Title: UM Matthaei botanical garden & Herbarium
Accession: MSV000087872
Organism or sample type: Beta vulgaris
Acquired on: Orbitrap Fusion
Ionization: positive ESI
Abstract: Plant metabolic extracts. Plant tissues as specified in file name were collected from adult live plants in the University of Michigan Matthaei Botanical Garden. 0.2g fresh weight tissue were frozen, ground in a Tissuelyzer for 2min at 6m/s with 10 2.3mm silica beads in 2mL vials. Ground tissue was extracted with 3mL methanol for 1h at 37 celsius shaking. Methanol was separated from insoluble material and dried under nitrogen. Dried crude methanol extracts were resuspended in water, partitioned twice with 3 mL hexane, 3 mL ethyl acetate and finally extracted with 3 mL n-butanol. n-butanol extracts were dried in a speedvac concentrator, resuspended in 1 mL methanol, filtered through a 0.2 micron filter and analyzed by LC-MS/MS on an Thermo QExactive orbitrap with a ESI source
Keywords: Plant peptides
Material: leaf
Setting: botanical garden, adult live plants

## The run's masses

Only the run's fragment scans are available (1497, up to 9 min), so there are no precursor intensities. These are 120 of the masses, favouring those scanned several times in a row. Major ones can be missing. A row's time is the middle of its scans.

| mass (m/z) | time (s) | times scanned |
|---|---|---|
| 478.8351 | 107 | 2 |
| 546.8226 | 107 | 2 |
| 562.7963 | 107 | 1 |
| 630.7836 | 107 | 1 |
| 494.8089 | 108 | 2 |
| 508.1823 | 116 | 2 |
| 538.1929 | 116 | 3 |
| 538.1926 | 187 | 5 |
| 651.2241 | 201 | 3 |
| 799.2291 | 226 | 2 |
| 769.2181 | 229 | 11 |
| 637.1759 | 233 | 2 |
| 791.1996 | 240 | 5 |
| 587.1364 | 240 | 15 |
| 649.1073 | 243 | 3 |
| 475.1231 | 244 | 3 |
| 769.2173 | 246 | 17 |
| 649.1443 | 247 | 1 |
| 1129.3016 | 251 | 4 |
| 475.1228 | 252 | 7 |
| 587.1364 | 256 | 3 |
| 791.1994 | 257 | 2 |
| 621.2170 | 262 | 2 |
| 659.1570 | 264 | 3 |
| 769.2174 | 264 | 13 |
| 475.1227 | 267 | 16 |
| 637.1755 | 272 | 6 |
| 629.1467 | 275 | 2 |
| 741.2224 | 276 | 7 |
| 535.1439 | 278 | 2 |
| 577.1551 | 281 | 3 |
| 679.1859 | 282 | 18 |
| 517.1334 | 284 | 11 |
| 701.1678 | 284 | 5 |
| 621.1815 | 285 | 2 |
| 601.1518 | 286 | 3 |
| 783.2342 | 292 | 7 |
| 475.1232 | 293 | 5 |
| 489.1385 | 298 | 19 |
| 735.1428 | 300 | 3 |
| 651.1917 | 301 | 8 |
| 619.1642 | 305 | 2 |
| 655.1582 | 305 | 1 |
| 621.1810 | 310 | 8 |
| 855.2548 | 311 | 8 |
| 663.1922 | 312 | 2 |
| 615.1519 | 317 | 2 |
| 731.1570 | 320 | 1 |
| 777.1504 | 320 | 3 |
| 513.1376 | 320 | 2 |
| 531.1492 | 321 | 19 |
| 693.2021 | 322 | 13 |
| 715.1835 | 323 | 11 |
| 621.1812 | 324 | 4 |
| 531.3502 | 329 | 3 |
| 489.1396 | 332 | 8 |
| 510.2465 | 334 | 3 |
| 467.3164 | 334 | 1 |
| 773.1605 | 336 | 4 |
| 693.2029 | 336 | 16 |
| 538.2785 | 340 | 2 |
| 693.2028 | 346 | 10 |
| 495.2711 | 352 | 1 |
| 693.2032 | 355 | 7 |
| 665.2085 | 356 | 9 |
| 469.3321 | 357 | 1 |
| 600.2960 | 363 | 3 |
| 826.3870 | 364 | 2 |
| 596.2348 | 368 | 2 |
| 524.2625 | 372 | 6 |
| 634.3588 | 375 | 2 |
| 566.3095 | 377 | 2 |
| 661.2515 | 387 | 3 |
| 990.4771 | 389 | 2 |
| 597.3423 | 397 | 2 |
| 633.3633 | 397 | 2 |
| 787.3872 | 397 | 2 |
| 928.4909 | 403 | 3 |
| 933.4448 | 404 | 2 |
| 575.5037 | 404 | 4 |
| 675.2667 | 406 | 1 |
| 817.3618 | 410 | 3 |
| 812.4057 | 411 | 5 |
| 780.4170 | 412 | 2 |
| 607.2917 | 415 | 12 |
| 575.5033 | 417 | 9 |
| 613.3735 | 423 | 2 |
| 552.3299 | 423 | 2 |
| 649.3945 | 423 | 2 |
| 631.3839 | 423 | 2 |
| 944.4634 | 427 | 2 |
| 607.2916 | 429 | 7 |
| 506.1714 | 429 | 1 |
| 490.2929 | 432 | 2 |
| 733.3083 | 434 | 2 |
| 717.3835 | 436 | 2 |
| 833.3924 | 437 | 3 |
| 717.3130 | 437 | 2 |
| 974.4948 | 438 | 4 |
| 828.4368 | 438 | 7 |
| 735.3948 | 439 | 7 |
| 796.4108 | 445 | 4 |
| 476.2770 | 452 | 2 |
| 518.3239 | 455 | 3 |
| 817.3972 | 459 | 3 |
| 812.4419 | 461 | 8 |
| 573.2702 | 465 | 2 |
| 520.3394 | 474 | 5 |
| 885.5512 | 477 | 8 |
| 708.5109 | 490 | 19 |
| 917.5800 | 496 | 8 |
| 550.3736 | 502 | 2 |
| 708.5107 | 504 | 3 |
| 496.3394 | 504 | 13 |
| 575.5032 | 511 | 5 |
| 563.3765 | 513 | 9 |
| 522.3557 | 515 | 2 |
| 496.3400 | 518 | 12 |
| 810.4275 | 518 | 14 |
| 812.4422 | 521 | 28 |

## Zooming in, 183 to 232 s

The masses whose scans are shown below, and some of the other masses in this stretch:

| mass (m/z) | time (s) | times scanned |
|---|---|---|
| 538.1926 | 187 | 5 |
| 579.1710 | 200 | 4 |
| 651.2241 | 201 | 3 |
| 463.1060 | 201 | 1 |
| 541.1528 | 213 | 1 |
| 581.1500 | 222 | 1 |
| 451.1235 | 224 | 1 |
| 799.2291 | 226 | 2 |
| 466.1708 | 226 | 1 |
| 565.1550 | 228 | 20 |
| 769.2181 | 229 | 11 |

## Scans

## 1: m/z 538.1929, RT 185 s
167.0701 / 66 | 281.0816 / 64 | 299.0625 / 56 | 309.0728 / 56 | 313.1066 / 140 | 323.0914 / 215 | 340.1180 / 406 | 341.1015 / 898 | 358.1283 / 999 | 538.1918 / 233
C25H32NO12+; most likely C25H31NO12 as [M+H]+. No structure assigned.
Annotated peaks: 538.1918: C25H32NO12+ (precursor); 358.1283: C19H20NO6+; 341.1015: C19H17O6+; 340.1180: C19H18NO5+; 313.1066: C18H17O5+; 299.0625: C9H15O11+; 281.0816: C17H13O4+; 167.0701: C9H11O3+

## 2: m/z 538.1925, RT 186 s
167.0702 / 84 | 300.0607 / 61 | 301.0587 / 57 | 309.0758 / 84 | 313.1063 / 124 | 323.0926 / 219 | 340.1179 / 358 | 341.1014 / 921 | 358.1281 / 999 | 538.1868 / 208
C25H32NO12+; most likely C25H31NO12 as [M+H]+. No structure assigned.
Annotated peaks: 538.1868: C25H32NO12+ (precursor); 358.1281: C19H20NO6+; 341.1014: C19H17O6+; 340.1179: C19H18NO5+; 313.1063: C18H17O5+; 167.0702: C9H11O3+

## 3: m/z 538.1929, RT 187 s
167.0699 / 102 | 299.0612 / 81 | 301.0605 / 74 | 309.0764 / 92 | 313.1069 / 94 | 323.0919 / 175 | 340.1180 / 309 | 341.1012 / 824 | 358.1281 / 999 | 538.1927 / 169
C25H32NO12+; most likely C25H31NO12 as [M+H]+. No structure assigned.
Annotated peaks: 538.1927: C25H32NO12+ (precursor); 358.1281: C19H20NO6+; 341.1012: C19H17O6+; 340.1180: C19H18NO5+; 313.1069: C18H17O5+; 299.0612: C9H15O11+; 167.0699: C9H11O3+

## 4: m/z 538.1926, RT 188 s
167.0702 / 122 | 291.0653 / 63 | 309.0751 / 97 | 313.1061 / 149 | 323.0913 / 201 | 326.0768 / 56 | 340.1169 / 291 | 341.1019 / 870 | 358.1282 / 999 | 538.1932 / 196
C25H32NO12+; most likely C25H31NO12 as [M+H]+. No structure assigned.
Annotated peaks: 538.1932: C25H32NO12+ (precursor); 358.1282: C19H20NO6+; 341.1019: C19H17O6+; 340.1169: C19H18NO5+; 313.1061: C18H17O5+; 291.0653: C18H11O4+; 167.0702: C9H11O3+

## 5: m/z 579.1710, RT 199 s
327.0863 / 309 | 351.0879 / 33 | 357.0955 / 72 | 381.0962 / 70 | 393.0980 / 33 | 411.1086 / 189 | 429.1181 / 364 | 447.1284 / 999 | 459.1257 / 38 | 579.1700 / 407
C27H31O14+; most likely C27H30O14 as [M+H]+. No structure assigned.
Annotated peaks: 579.1700: C27H31O14+ (precursor); 447.1284: C22H23O10+; 429.1181: C22H21O9+; 411.1086: C22H19O8+; 381.0962: C21H17O7+; 357.0955: C19H17O7+; 327.0863: C18H15O6+

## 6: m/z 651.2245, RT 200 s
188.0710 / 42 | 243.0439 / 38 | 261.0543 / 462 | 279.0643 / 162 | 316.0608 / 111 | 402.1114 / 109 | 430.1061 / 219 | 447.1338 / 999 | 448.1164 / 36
Tentative composition C31H39O15+. A better scan would help confirm this.
Annotated peaks: 447.1338: C15H27O15+; 279.0643: C17H11O4+; 261.0543: C17H9O3+

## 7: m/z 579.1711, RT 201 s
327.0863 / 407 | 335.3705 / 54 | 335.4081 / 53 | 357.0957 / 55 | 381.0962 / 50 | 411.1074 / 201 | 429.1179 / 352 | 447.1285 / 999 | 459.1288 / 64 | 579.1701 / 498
C27H31O14+; most likely C27H30O14 as [M+H]+. No structure assigned.
Annotated peaks: 579.1701: C27H31O14+ (precursor); 459.1288: C23H23O10+; 447.1285: C22H23O10+; 429.1179: C22H21O9+; 411.1074: C22H19O8+; 381.0962: C21H17O7+; 357.0957: C19H17O7+; 327.0863: C18H15O6+

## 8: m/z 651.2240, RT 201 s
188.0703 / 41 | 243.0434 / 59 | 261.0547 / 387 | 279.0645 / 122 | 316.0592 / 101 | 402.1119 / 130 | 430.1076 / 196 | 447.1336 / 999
Formula candidates: C26H39N2O17+, score 0.20. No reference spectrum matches.

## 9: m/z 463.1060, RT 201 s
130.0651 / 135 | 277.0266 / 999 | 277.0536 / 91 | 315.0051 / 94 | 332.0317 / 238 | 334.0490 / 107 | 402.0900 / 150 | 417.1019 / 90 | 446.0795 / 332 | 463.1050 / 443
Precursor loses NH3 to 446.0795. Fragments with one fitting formula: 130.0651 C9H8N+. No confident formula. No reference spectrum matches.

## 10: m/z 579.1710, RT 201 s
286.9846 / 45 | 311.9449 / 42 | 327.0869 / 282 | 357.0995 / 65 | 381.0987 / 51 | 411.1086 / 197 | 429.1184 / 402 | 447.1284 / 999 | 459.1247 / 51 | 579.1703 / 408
C27H31O14+; most likely C27H30O14 as [M+H]+. No structure assigned.
Annotated peaks: 579.1703: C27H31O14+ (precursor); 447.1284: C22H23O10+; 429.1184: C22H21O9+; 411.1086: C22H19O8+; 381.0987: C21H17O7+; 327.0869: C18H15O6+

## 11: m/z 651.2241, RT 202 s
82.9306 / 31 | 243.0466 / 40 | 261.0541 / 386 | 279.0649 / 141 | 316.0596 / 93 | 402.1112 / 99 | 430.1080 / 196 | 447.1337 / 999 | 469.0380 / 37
Formula only (level 4): C37H27FN8O3, [M+H]+.
Annotated peaks: 279.0649: C10H8FN6O3+; 243.0466: C14H8FO3+

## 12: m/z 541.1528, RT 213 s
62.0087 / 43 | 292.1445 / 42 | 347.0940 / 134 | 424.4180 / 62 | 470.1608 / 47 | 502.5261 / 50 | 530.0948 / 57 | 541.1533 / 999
Tentative composition C22H30NaO14+.

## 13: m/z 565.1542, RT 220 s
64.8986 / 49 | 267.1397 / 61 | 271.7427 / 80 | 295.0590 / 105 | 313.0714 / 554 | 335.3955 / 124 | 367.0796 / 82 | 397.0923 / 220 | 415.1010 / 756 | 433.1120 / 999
The ion is C26H29O14+.
Annotated peaks: 433.1120: C21H21O10+; 415.1010: C21H19O9+; 397.0923: C21H17O8+; 313.0714: C17H13O6+; 295.0590: C17H11O5+

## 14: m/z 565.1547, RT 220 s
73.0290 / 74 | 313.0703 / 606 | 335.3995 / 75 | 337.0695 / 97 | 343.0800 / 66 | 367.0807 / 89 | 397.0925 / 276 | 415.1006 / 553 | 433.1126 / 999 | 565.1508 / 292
The ion is C26H29O14+.
Annotated peaks: 565.1508: C26H29O14+ (precursor); 433.1126: C21H21O10+; 415.1006: C21H19O9+; 397.0925: C21H17O8+; 367.0807: C20H15O7+; 343.0800: C18H15O7+; 337.0695: C19H13O6+; 313.0703: C17H13O6+; 73.0290: C3H5O2+

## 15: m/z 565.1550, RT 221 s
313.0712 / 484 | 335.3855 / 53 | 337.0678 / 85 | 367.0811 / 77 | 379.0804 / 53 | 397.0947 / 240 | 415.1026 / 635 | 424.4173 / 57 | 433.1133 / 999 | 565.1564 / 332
The ion is C26H29O14+.
Annotated peaks: 565.1564: C26H29O14+ (precursor); 433.1133: C21H21O10+; 415.1026: C21H19O9+; 367.0811: C20H15O7+; 313.0712: C17H13O6+

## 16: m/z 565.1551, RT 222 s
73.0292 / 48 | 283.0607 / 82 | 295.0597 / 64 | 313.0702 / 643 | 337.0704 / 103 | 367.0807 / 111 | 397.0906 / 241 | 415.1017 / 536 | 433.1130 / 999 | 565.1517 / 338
The ion is C26H29O14+.
Annotated peaks: 565.1517: C26H29O14+ (precursor); 433.1130: C21H21O10+; 415.1017: C21H19O9+; 397.0906: C21H17O8+; 367.0807: C20H15O7+; 337.0704: C19H13O6+; 313.0702: C17H13O6+; 295.0597: C17H11O5+; 283.0607: C16H11O5+; 73.0292: C3H5O2+

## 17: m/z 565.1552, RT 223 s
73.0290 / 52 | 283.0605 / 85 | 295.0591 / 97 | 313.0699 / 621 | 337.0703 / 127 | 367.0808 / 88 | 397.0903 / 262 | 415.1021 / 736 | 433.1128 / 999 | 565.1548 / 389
The ion is C26H29O14+.
Annotated peaks: 565.1548: C26H29O14+ (precursor); 433.1128: C21H21O10+; 415.1021: C21H19O9+; 397.0903: C21H17O8+; 367.0808: C20H15O7+; 337.0703: C19H13O6+; 313.0699: C17H13O6+; 295.0591: C17H11O5+; 283.0605: C16H11O5+; 73.0290: C3H5O2+

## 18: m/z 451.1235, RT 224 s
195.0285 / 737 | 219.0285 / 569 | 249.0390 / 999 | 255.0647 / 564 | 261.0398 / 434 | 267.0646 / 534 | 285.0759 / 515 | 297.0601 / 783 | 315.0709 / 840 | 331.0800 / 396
C21H23O11+; most likely C21H22O11 as [M+H]+. No structure assigned.
Annotated peaks: 331.0800: C17H15O7+; 315.0709: C13H15O9+; 297.0601: C13H13O8+; 285.0759: C16H13O5+; 267.0646: C16H11O4+; 261.0398: C13H9O6+; 255.0647: C15H11O4+; 249.0390: C12H9O6+; 219.0285: C11H7O5+; 195.0285: C9H7O5+
Ranked candidates for C21H22O11 [M+H]+: O=C1c2c(O)cc(O)c(C3OC(CO)C(O)C(O)C3O)c2OC(c2ccc(O)cc2)C1O, p=0.06; O=C1c2c(cc(O)c(C3OC(CO)C(O)C(O)C3O)c2O)OC(c2ccc(O)cc2)C1O, p=0.04; other, p=0.90

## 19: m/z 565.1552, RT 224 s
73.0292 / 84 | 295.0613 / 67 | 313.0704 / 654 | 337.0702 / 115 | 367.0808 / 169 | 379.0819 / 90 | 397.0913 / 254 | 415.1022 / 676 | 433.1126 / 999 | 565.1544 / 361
The ion is C26H29O14+.
Annotated peaks: 565.1544: C26H29O14+ (precursor); 433.1126: C21H21O10+; 415.1022: C21H19O9+; 397.0913: C21H17O8+; 367.0808: C20H15O7+; 337.0702: C19H13O6+; 313.0704: C17H13O6+; 295.0613: C17H11O5+; 73.0292: C3H5O2+

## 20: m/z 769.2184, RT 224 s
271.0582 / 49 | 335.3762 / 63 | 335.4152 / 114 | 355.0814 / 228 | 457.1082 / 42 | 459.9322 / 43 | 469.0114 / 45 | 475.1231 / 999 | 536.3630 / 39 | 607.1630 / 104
C34H41O20+; most likely C34H40O20 as [M+H]+. No structure assigned.
Annotated peaks: 475.1231: C23H23O11+; 469.0114: C14H13O18+; 355.0814: C19H15O7+

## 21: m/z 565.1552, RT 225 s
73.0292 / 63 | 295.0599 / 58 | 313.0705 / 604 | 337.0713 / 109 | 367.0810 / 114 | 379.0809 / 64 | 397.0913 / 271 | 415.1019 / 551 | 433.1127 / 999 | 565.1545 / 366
The ion is C26H29O14+.
Annotated peaks: 565.1545: C26H29O14+ (precursor); 433.1127: C21H21O10+; 415.1019: C21H19O9+; 397.0913: C21H17O8+; 367.0810: C20H15O7+; 337.0713: C19H13O6+; 313.0705: C17H13O6+; 295.0599: C17H11O5+; 73.0292: C3H5O2+

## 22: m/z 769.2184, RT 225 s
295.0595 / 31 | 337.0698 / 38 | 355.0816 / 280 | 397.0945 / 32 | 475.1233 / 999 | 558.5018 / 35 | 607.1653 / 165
C34H41O20+; most likely C34H40O20 as [M+H]+. No structure assigned.
Annotated peaks: 607.1653: C28H31O15+; 475.1233: C23H23O11+; 355.0816: C19H15O7+

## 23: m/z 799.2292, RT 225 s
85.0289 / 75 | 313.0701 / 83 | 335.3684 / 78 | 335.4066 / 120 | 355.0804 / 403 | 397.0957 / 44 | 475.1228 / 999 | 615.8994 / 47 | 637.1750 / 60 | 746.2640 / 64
Precursor loses C12H20O10 to 475.1228. Fragments with one fitting formula: 85.0289 C4H5O2+. No confident formula. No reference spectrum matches.

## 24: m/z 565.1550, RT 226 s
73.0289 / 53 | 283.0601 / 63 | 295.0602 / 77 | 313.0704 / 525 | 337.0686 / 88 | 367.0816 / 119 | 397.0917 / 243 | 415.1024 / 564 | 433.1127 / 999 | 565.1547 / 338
The ion is C26H29O14+.
Annotated peaks: 565.1547: C26H29O14+ (precursor); 433.1127: C21H21O10+; 415.1024: C21H19O9+; 397.0917: C21H17O8+; 367.0816: C20H15O7+; 313.0704: C17H13O6+; 295.0602: C17H11O5+; 283.0601: C16H11O5+; 73.0289: C3H5O2+

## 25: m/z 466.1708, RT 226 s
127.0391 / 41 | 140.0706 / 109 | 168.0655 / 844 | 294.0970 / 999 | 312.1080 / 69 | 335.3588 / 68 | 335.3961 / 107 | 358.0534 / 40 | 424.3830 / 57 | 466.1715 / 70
Tentative composition C22H28NO10+. A better scan would help confirm this.
Annotated peaks: 466.1715: C22H28NO10+ (precursor); 312.1080: C14H18NO7+; 294.0970: C14H16NO6+; 168.0655: C8H10NO3+; 140.0706: C7H10NO2+; 127.0391: C6H7O3+

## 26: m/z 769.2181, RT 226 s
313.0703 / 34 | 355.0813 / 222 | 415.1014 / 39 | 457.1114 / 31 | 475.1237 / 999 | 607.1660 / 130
C34H41O20+; most likely C34H40O20 as [M+H]+. No structure assigned.
Annotated peaks: 607.1660: C28H31O15+; 475.1237: C23H23O11+; 355.0813: C19H15O7+

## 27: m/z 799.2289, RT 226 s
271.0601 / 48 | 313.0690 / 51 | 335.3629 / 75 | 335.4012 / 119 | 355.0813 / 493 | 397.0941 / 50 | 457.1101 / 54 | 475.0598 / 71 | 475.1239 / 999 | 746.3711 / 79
C35H43O21+; most likely C35H42O21 as [M+H]+. No structure assigned.
Annotated peaks: 475.1239: C23H23O11+; 397.0941: C21H17O8+; 355.0813: C19H15O7+; 271.0601: C15H11O5+

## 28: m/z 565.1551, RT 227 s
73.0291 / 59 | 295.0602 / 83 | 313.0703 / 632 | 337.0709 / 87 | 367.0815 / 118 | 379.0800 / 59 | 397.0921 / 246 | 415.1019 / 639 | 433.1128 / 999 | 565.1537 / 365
The ion is C26H29O14+.
Annotated peaks: 565.1537: C26H29O14+ (precursor); 433.1128: C21H21O10+; 415.1019: C21H19O9+; 397.0921: C21H17O8+; 367.0815: C20H15O7+; 337.0709: C19H13O6+; 313.0703: C17H13O6+; 295.0602: C17H11O5+; 73.0291: C3H5O2+

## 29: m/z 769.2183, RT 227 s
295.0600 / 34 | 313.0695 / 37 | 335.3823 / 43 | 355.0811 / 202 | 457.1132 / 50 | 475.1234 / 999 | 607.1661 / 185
C34H41O20+; most likely C34H40O20 as [M+H]+. No structure assigned. Likely class: Flavonoids.
Annotated peaks: 607.1661: C28H31O15+; 475.1234: C23H23O11+; 457.1132: C23H21O10+; 355.0811: C19H15O7+

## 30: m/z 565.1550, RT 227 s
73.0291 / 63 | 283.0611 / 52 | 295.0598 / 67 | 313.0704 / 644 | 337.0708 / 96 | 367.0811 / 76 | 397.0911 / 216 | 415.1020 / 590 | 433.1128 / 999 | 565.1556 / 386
The ion is C26H29O14+.
Annotated peaks: 565.1556: C26H29O14+ (precursor); 433.1128: C21H21O10+; 415.1020: C21H19O9+; 397.0911: C21H17O8+; 367.0811: C20H15O7+; 337.0708: C19H13O6+; 313.0704: C17H13O6+; 295.0598: C17H11O5+; 283.0611: C16H11O5+; 73.0291: C3H5O2+

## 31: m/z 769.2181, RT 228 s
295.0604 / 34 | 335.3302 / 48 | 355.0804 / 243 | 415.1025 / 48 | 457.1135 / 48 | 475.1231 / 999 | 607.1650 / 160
C34H41O20+; most likely C34H40O20 as [M+H]+. No structure assigned. Likely class: Flavonoids.
Annotated peaks: 607.1650: C28H31O15+; 475.1231: C23H23O11+; 457.1135: C23H21O10+; 415.1025: C21H19O9+; 355.0804: C19H15O7+

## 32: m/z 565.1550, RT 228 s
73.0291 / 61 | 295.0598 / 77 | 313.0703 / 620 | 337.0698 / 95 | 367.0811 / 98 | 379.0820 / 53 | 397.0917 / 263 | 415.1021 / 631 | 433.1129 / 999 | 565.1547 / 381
The ion is C26H29O14+.
Annotated peaks: 565.1547: C26H29O14+ (precursor); 433.1129: C21H21O10+; 415.1021: C21H19O9+; 397.0917: C21H17O8+; 367.0811: C20H15O7+; 337.0698: C19H13O6+; 313.0703: C17H13O6+; 295.0598: C17H11O5+; 73.0291: C3H5O2+

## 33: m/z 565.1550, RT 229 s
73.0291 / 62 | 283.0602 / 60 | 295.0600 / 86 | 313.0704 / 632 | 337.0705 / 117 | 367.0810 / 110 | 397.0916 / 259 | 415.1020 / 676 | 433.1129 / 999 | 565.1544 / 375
The ion is C26H29O14+.
Annotated peaks: 565.1544: C26H29O14+ (precursor); 433.1129: C21H21O10+; 415.1020: C21H19O9+; 397.0916: C21H17O8+; 367.0810: C20H15O7+; 337.0705: C19H13O6+; 313.0704: C17H13O6+; 295.0600: C17H11O5+; 283.0602: C16H11O5+; 73.0291: C3H5O2+

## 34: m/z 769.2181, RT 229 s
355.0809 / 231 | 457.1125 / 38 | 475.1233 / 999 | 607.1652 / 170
C34H41O20+; most likely C34H40O20 as [M+H]+. No structure assigned.
Annotated peaks: 607.1652: C28H31O15+; 475.1233: C23H23O11+; 355.0809: C19H15O7+

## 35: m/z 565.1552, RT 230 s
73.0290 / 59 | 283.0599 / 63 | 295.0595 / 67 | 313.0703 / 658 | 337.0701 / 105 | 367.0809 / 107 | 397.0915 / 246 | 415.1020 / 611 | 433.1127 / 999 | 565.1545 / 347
The ion is C26H29O14+.
Annotated peaks: 565.1545: C26H29O14+ (precursor); 433.1127: C21H21O10+; 415.1020: C21H19O9+; 397.0915: C21H17O8+; 367.0809: C20H15O7+; 337.0701: C19H13O6+; 313.0703: C17H13O6+; 295.0595: C17H11O5+; 283.0599: C16H11O5+; 73.0290: C3H5O2+

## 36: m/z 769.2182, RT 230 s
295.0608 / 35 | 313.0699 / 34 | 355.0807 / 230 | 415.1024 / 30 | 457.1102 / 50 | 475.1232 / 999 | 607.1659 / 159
C34H41O20+; most likely C34H40O20 as [M+H]+. No structure assigned. Likely class: Flavonoids.
Annotated peaks: 607.1659: C28H31O15+; 475.1232: C23H23O11+; 355.0807: C19H15O7+

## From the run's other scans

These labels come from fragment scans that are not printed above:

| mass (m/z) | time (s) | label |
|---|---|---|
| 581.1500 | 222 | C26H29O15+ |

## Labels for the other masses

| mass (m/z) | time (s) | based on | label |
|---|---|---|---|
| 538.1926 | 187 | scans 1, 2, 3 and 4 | probably C25H31NO12 [M+H]+ |
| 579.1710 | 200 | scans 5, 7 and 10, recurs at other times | probably C27H30O14 [M+H]+ (perhaps background, or a peak's tail) |
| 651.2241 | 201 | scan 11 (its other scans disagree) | probably C37H27FN8O3 [M+H]+ |
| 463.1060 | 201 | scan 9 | no label |
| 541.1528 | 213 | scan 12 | tentatively C22H30NaO14+ |
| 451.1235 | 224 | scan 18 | probably C21H22O11 [M+H]+ |
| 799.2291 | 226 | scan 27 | probably C35H42O21 [M+H]+ |
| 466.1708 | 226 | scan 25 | tentatively C22H28NO10+ |
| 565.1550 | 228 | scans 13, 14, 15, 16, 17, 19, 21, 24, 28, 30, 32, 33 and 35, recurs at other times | C26H29O14+ (perhaps background, or a peak's tail) |
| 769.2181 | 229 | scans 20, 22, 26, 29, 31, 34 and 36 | probably C34H40O20 [M+H]+ |